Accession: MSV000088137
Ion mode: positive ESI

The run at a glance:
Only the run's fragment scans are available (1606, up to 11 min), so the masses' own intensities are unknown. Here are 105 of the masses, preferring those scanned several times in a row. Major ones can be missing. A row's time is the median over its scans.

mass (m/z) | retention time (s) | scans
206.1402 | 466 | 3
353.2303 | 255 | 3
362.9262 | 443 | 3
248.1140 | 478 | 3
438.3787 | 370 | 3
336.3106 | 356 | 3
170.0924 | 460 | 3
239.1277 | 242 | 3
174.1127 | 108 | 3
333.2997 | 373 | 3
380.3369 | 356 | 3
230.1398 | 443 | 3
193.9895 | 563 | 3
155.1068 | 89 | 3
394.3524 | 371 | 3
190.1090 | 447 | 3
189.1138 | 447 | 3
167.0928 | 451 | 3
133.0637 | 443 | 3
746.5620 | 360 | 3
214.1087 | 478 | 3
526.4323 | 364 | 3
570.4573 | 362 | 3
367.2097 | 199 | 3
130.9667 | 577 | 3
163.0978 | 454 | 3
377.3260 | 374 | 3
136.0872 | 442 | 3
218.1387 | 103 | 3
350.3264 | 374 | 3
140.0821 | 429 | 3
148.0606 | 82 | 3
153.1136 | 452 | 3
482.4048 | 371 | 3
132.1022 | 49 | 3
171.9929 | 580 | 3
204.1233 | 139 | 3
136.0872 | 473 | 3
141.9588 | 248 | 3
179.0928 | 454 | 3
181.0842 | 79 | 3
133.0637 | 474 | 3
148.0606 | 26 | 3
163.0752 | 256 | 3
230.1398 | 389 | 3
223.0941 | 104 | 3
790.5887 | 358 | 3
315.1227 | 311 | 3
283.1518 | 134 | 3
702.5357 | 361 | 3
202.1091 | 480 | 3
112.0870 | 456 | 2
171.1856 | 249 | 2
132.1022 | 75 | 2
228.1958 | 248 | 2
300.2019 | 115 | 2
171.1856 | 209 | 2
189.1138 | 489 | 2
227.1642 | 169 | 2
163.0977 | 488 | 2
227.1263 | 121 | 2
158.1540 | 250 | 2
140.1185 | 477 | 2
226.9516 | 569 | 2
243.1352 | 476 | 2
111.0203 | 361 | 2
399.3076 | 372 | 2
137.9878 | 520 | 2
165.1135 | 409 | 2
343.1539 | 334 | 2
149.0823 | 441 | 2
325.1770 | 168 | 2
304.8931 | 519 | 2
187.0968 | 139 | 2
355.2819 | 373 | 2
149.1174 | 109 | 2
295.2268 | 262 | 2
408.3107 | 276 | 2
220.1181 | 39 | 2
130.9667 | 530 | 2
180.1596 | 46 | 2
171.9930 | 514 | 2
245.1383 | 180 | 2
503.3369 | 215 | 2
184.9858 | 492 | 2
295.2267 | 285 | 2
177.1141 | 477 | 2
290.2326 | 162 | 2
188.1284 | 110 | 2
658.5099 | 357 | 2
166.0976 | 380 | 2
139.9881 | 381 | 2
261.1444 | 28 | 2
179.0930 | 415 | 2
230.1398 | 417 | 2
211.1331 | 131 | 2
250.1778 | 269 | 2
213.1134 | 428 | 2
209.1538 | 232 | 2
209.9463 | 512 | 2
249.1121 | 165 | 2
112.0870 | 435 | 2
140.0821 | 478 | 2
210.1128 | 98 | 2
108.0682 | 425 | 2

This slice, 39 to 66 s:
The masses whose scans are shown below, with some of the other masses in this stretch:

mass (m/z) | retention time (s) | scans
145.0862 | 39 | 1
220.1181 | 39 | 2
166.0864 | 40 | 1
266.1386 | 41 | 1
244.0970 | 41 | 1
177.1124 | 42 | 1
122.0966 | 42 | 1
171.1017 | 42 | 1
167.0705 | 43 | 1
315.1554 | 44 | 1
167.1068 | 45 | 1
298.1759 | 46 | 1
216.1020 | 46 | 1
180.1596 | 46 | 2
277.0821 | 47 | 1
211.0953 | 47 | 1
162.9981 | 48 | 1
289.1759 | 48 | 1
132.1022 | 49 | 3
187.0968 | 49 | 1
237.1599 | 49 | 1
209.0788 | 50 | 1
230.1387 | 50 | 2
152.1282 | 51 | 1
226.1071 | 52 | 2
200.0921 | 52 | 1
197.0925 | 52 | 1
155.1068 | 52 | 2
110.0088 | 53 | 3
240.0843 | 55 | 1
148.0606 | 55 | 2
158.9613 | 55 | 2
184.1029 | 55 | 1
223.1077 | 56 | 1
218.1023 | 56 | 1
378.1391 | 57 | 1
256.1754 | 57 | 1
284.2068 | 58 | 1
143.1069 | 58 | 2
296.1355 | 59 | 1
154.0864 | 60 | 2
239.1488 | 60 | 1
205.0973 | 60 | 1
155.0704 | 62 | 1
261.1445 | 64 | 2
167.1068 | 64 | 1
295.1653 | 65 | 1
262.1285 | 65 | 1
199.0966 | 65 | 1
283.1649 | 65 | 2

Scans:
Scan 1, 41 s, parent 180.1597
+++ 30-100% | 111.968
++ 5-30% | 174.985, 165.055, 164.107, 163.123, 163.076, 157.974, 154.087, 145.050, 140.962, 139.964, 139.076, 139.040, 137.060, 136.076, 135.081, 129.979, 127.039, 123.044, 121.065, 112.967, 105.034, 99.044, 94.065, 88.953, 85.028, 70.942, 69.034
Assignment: Likely inorganic or metal-containing ion. A better scan would help confirm this.

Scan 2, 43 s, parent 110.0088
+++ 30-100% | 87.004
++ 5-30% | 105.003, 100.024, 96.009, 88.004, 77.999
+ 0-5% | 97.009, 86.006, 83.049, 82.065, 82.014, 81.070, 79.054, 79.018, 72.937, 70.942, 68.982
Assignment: Reads as magnesium adduct ion (MgC3H4NO2+).

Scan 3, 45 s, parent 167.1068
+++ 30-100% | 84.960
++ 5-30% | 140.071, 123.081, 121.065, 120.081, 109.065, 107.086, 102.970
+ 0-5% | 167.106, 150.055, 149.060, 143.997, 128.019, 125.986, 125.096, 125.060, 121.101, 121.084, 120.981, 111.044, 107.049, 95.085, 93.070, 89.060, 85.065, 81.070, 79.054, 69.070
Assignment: By mass alone: 123.081 C8H11O+, 121.065 C8H9O+, 120.081 C8H10N+, 109.065 C7H9O+, 107.086 C8H11+. Possible markers: 120.081 (phenylalanine immonium). No confident formula. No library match.

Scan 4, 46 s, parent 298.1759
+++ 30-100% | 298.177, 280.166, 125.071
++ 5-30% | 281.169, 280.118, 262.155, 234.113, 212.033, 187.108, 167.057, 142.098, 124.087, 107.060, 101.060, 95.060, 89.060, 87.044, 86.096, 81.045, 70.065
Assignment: Likely formula C14H23N3O4 ([M+H]+, ion C14H24N3O4+). Likely class: Fatty Acyls.
Annotated peaks:
298.177: C14H24N3O4+ (precursor)
280.166: C14H22N3O3+ (H2O lost)
262.155: C14H20N3O2+ (2 H2O lost)
234.113: C13H16NO3+
187.108: C8H15N2O3+
142.098: C6H12N3O+
125.071: C6H9N2O+
124.087: C6H10N3+
107.060: C6H7N2+
101.060: C5H9O2+
95.060: C5H7N2+
87.044: C4H7O2+
86.096: C5H12N+
81.045: C4H5N2+
70.065: C4H8N+
Possible structures for C14H23N3O4 [M+H]+ (probability):
O=C(O)CCCCCCC(=O)NC(CO)Cc1cnc[nH]1 (in silico): 0.20
something else: 0.80

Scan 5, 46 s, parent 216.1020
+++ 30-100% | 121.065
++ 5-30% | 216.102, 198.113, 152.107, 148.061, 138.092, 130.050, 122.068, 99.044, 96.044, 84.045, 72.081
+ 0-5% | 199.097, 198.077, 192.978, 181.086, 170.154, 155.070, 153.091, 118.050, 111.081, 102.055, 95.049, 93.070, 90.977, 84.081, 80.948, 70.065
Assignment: Ion formula probably C13H14NO2+.
Annotated peaks:
216.102: C13H14NO2+ (precursor)
121.065: C8H9O+ (C5H5NO lost)
99.044: C5H7O2+
96.044: C5H6NO+
93.070: C7H9+
84.045: C4H6NO+

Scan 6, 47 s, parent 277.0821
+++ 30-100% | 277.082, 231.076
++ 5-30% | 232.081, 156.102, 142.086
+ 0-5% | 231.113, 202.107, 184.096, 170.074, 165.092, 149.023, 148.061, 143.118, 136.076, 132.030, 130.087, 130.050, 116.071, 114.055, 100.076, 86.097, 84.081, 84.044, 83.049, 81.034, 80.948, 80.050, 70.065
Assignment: Ion formula probably C13H13N2O5+. A better scan would help confirm this.
Annotated peaks:
277.082: C13H13N2O5+ (precursor)
231.076: C12H11N2O3+ (CH2O2 lost)

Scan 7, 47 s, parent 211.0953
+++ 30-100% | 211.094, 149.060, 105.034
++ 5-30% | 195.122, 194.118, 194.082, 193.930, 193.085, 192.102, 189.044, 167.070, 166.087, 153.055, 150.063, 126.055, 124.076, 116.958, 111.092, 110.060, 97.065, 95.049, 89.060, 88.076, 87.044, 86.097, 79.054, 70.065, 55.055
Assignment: By mass alone: 166.087 C9H12NO2+, 153.055 C8H9O3+, 97.065 C6H9O+, 95.049 C6H7O+, 89.060 C4H9O2+, 88.076 C4H10NO+, 87.044 C4H7O2+, 79.054 C6H7+, 70.065 C4H8N+, 55.055 C4H7+. No confident formula. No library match.

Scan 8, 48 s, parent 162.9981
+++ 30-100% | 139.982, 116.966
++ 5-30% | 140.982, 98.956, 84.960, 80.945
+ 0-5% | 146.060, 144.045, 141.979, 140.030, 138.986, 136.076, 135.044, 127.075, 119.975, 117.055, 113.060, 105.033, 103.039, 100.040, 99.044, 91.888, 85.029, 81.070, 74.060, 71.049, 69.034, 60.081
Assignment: Likely inorganic or metal-containing ion.

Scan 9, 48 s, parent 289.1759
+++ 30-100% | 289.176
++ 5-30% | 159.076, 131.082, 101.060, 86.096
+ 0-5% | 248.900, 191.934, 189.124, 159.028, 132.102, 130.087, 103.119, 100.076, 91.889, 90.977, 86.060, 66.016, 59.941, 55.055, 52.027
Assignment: Ion formula probably C13H25N2O5+.
Annotated peaks:
289.176: C13H25N2O5+ (precursor)
189.124: C8H17N2O3+
159.076: C6H11N2O3+
159.028: C6H7O5+
132.102: C6H14NO2+
131.082: C5H11N2O2+
130.087: C6H12NO2+
101.060: C5H9O2+
100.076: C5H10NO+
86.096: C5H12N+
86.060: C4H8NO+
55.055: C4H7+

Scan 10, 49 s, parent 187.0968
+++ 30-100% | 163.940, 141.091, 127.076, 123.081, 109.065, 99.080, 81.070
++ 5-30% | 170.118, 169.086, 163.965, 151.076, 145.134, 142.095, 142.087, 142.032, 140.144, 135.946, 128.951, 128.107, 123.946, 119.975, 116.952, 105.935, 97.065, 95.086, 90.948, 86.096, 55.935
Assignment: Mass differences fit H2O to 169.086, CH2O2 to 141.091, C2H4O2 to 127.076, CH2O2 + H2O to 123.081. By mass alone: 169.086 C9H13O3+, 142.087 C7H12NO2+, 141.091 C8H13O2+, 127.076 C7H11O2+, 123.081 C8H11O+, 109.065 C7H9O+, 99.080 C6H11O+, 97.065 C6H9O+, 95.086 C7H11+, 81.070 C6H9+. No confident formula. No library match.

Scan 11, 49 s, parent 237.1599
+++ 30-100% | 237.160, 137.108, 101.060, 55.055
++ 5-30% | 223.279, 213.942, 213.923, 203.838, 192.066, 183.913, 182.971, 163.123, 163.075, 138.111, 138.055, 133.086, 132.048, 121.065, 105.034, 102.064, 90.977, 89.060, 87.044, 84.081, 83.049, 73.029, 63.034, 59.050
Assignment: The ion is C13H21N2O2+.
Annotated peaks:
237.160: C13H21N2O2+ (precursor)
163.123: C10H15N2+ (C3H6O2 lost)
163.075: C10H11O2+ (C3H10N2 lost)
138.055: C7H8NO2+ (C6H13N lost)
137.108: C8H13N2+
121.065: C8H9O+
105.034: C7H5O+
101.060: C5H9O2+
87.044: C4H7O2+
84.081: C5H10N+
83.049: C5H7O+
73.029: C3H5O2+
59.050: C3H7O+
55.055: C4H7+

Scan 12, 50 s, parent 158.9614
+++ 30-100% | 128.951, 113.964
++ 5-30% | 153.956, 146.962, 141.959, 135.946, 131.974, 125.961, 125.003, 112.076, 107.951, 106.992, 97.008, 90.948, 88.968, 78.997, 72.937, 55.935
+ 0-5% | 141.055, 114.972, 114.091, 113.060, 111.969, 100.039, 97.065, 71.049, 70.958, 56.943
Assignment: Likely salt cluster ion.

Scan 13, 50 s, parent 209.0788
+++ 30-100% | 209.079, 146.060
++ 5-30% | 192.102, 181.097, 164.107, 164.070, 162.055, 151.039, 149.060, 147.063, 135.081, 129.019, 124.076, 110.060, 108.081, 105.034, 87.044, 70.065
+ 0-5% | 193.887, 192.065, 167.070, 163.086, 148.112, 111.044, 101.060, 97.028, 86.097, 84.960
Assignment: By mass alone: 167.070 C9H11O3+, 163.086 C9H11N2O+, 129.019 C5H5O4+, 111.044 C6H7O2+, 101.060 C5H9O2+, 97.028 C5H5O2+, 87.044 C4H7O2+, 70.065 C4H8N+. Possible markers: 70.065 (proline immonium). No confident formula. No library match.

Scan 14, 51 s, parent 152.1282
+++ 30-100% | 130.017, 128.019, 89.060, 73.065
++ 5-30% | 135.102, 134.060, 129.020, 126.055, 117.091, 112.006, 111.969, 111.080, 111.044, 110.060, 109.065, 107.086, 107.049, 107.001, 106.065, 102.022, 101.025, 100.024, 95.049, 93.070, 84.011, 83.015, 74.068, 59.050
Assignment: [M+NH4]+ of C6H14O3; best candidate, uncertain: 2-(2-Ethoxyethoxy)ethanol, CCOCCOCCO. Likely class: Organooxygen compounds.
Annotated peaks:
135.102: C6H15O3+ (NH3 lost)
117.091: C6H13O2+ (H2O + NH3 lost)
89.060: C4H9O2+
73.065: C4H9O+
59.050: C3H7O+
Possible structures for C6H14O3 [M+NH4]+ (probability):
2-(2-Ethoxyethoxy)ethanol, CCOCCOCCO: 0.69
something else: 0.31

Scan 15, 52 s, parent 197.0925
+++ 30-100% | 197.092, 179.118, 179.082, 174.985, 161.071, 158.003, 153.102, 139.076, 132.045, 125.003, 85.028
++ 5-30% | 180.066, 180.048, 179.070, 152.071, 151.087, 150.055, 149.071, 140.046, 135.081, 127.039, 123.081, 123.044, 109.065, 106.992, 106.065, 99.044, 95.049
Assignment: Mass differences fit H2O to 179.082, 2 H2O to 161.071, CO2 to 153.102, CH3NO to 152.071. By mass alone: 153.102 C8H13N2O+, 152.071 C8H10NO2+, 151.087 C8H11N2O+, 140.046 C5H6N3O2+, 139.076 C8H11O2+, 135.081 C9H11O+, 127.039 C6H7O3+, 123.081 C8H11O+, 123.044 C7H7O2+, 109.065 C7H9O+, 106.065 C7H8N+, 99.044 C5H7O2+, 95.049 C6H7O+, 85.028 C4H5O2+. No confident formula. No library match.

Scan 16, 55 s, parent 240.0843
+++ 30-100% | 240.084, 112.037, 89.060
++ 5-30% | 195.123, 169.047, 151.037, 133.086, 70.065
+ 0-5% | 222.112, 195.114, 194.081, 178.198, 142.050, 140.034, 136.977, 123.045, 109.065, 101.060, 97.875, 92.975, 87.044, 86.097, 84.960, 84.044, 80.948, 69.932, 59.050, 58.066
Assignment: Ion formula probably C9H15NNaO5+.
Annotated peaks:
240.084: C9H15NNaO5+ (precursor)
169.047: C6H10NaO4+ (C3H5NO lost)
151.037: C6H8NaO3+ (C3H7NO2 lost)
142.050: C6H8NO3+ (C3H7NaO2 lost)
140.034: C6H6NO3+
133.086: C6H13O3+
123.045: C7H7O2+
112.037: C3H7NNaO2+
109.065: C7H9O+
101.060: C5H9O2+
89.060: C4H9O2+
87.044: C4H7O2+
86.097: C5H12N+
84.044: C4H6NO+
70.065: C4H8N+
59.050: C3H7O+
58.066: C3H8N+

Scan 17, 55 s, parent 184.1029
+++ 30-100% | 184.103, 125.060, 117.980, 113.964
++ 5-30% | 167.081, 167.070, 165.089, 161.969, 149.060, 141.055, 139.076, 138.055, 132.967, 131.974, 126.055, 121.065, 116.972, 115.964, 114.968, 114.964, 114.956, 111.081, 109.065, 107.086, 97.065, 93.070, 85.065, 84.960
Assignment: By mass alone: 107.086 C8H11+. No confident formula. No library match.

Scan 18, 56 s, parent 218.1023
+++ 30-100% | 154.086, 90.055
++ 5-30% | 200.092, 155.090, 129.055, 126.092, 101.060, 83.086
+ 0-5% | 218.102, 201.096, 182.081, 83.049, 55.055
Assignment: [M+H]+ of C9H15NO5; best candidate, uncertain: 4-(1-carboxyethylamino)-2,3-dimethyl-4-oxobutanoic acid, CC(NC(=O)C(C)C(C)C(=O)O)C(=O)O. Likely class: Carboxylic acids and derivatives.
Annotated peaks:
218.102: C9H16NO5+ (precursor)
200.092: C9H14NO4+ (H2O lost)
154.086: C8H12NO2+ (CH2O2 + H2O lost)
129.055: C6H9O3+ (C3H7NO2 lost)
126.092: C7H12NO+ (C2H4O4 lost)
101.060: C5H9O2+
90.055: C3H8NO2+
83.086: C6H11+
83.049: C5H7O+
55.055: C4H7+
Possible structures for C9H15NO5 [M+H]+ (probability):
4-(1-carboxyethylamino)-2,3-dimethyl-4-oxobutanoic acid, CC(NC(=O)C(C)C(C)C(=O)O)C(=O)O: 0.67
5-[[(1S)-1-carboxyethyl]amino]-4-methyl-5-oxopentanoic acid, CC(CCC(=O)O)C(=O)NC(C)C(=O)O: 0.04
something else: 0.29

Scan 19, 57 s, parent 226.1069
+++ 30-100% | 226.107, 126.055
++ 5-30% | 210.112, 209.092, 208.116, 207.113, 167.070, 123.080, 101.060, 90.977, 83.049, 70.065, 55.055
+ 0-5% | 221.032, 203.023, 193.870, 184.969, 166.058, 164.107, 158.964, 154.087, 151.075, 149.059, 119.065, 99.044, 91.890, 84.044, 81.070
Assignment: Likely formula C11H15NO4 ([M+H]+, ion C11H16NO4+).
Annotated peaks:
226.107: C11H16NO4+ (precursor)
167.070: C9H11O3+ (C2H5NO lost)
164.107: C10H14NO+ (CH2O3 lost)
154.087: C8H12NO2+ (C3H4O2 lost)
151.075: C9H11O2+ (C2H5NO2 lost)
149.059: C9H9O2+ (C2H7NO2 lost)
126.055: C6H8NO2+
123.080: C8H11O+
101.060: C5H9O2+
99.044: C5H7O2+
84.044: C4H6NO+
83.049: C5H7O+
81.070: C6H9+
70.065: C4H8N+
55.055: C4H7+

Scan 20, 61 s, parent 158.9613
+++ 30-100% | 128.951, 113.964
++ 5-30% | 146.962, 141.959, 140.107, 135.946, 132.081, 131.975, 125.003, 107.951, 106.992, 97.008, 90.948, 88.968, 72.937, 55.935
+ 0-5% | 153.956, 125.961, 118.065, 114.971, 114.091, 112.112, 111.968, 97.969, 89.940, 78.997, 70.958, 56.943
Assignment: Likely salt cluster ion.

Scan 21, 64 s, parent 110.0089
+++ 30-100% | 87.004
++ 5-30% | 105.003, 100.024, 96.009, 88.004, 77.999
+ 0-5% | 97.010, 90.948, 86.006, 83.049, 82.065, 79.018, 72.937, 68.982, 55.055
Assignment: Reads as magnesium adduct ion (MgC3H4NO2+).

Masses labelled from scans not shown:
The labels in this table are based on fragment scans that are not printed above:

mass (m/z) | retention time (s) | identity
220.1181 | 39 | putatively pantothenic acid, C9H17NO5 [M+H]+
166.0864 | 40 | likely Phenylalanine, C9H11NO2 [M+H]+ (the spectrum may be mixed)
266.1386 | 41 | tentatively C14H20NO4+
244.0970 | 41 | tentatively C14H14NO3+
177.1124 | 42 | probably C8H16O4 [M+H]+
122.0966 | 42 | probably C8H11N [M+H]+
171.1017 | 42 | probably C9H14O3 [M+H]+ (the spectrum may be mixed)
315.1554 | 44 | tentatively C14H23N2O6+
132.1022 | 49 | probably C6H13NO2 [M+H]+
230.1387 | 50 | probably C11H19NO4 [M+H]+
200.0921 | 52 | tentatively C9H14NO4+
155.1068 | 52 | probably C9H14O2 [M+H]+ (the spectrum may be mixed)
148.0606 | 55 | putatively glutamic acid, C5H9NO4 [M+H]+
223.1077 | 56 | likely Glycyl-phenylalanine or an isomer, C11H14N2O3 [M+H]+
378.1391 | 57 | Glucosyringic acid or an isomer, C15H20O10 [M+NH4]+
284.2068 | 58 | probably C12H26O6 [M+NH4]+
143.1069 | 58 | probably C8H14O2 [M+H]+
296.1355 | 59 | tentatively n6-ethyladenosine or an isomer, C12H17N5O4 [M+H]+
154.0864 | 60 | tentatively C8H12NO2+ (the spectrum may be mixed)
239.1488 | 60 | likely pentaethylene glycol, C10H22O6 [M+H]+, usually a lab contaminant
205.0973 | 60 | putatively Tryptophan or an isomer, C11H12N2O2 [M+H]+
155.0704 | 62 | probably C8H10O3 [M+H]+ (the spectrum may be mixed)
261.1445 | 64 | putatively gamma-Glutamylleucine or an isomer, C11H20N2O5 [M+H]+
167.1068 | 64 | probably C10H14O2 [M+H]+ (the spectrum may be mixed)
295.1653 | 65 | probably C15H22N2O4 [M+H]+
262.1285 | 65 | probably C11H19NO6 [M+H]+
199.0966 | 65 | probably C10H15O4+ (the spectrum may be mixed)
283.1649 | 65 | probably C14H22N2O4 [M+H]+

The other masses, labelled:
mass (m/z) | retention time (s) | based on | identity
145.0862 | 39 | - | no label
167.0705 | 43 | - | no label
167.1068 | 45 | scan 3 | no label
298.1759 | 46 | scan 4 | probably C14H23N3O4 [M+H]+
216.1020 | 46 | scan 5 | tentatively C13H14NO2+
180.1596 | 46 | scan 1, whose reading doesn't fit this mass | no label
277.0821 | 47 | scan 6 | tentatively C13H13N2O5+
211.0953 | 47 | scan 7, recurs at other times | no label (perhaps background, or a peak's tail)
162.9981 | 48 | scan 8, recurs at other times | probably an inorganic or metal-containing ion (perhaps background, or a peak's tail)
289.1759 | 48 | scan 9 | tentatively C13H25N2O5+
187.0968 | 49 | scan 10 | no label
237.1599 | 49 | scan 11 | C13H21N2O2+
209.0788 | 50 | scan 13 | no label
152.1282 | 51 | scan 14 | tentatively 2-(2-Ethoxyethoxy)ethanol, C6H14O3 [M+NH4]+, usually a lab contaminant
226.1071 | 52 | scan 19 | probably C11H15NO4 [M+H]+
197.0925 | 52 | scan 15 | no label
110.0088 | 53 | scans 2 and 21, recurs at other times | probably a magnesium adduct ion (perhaps background, or a peak's tail)
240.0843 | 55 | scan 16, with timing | probably [M+Na]+ of the molecule that gives 218.1023 (C9H15NO5)
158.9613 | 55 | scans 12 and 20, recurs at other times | probably a salt cluster ion (perhaps background, or a peak's tail)
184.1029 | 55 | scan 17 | no label
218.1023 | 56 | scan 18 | tentatively 4-(1-carboxyethylamino)-2,3-dimethyl-4-oxobutanoic acid, C9H15NO5 [M+H]+
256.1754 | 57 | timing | probably [M+NH4]+ of the molecule that gives 239.1488 (likely pentaethylene glycol), usually a lab contaminant

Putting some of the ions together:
- At 56 s, 2 masses probably come from one molecule, tentatively 4-(1-carboxyethylamino)-2,3-dimethyl-4-oxobutanoic acid (C9H15NO5): 218.1023 [M+H]+ and 240.0843 [M+Na]+.
- At 60 s, 2 masses probably come from one molecule, likely pentaethylene glycol (C10H22O6), usually a lab contaminant: 239.1488 [M+H]+ and 256.1754 [M+NH4]+.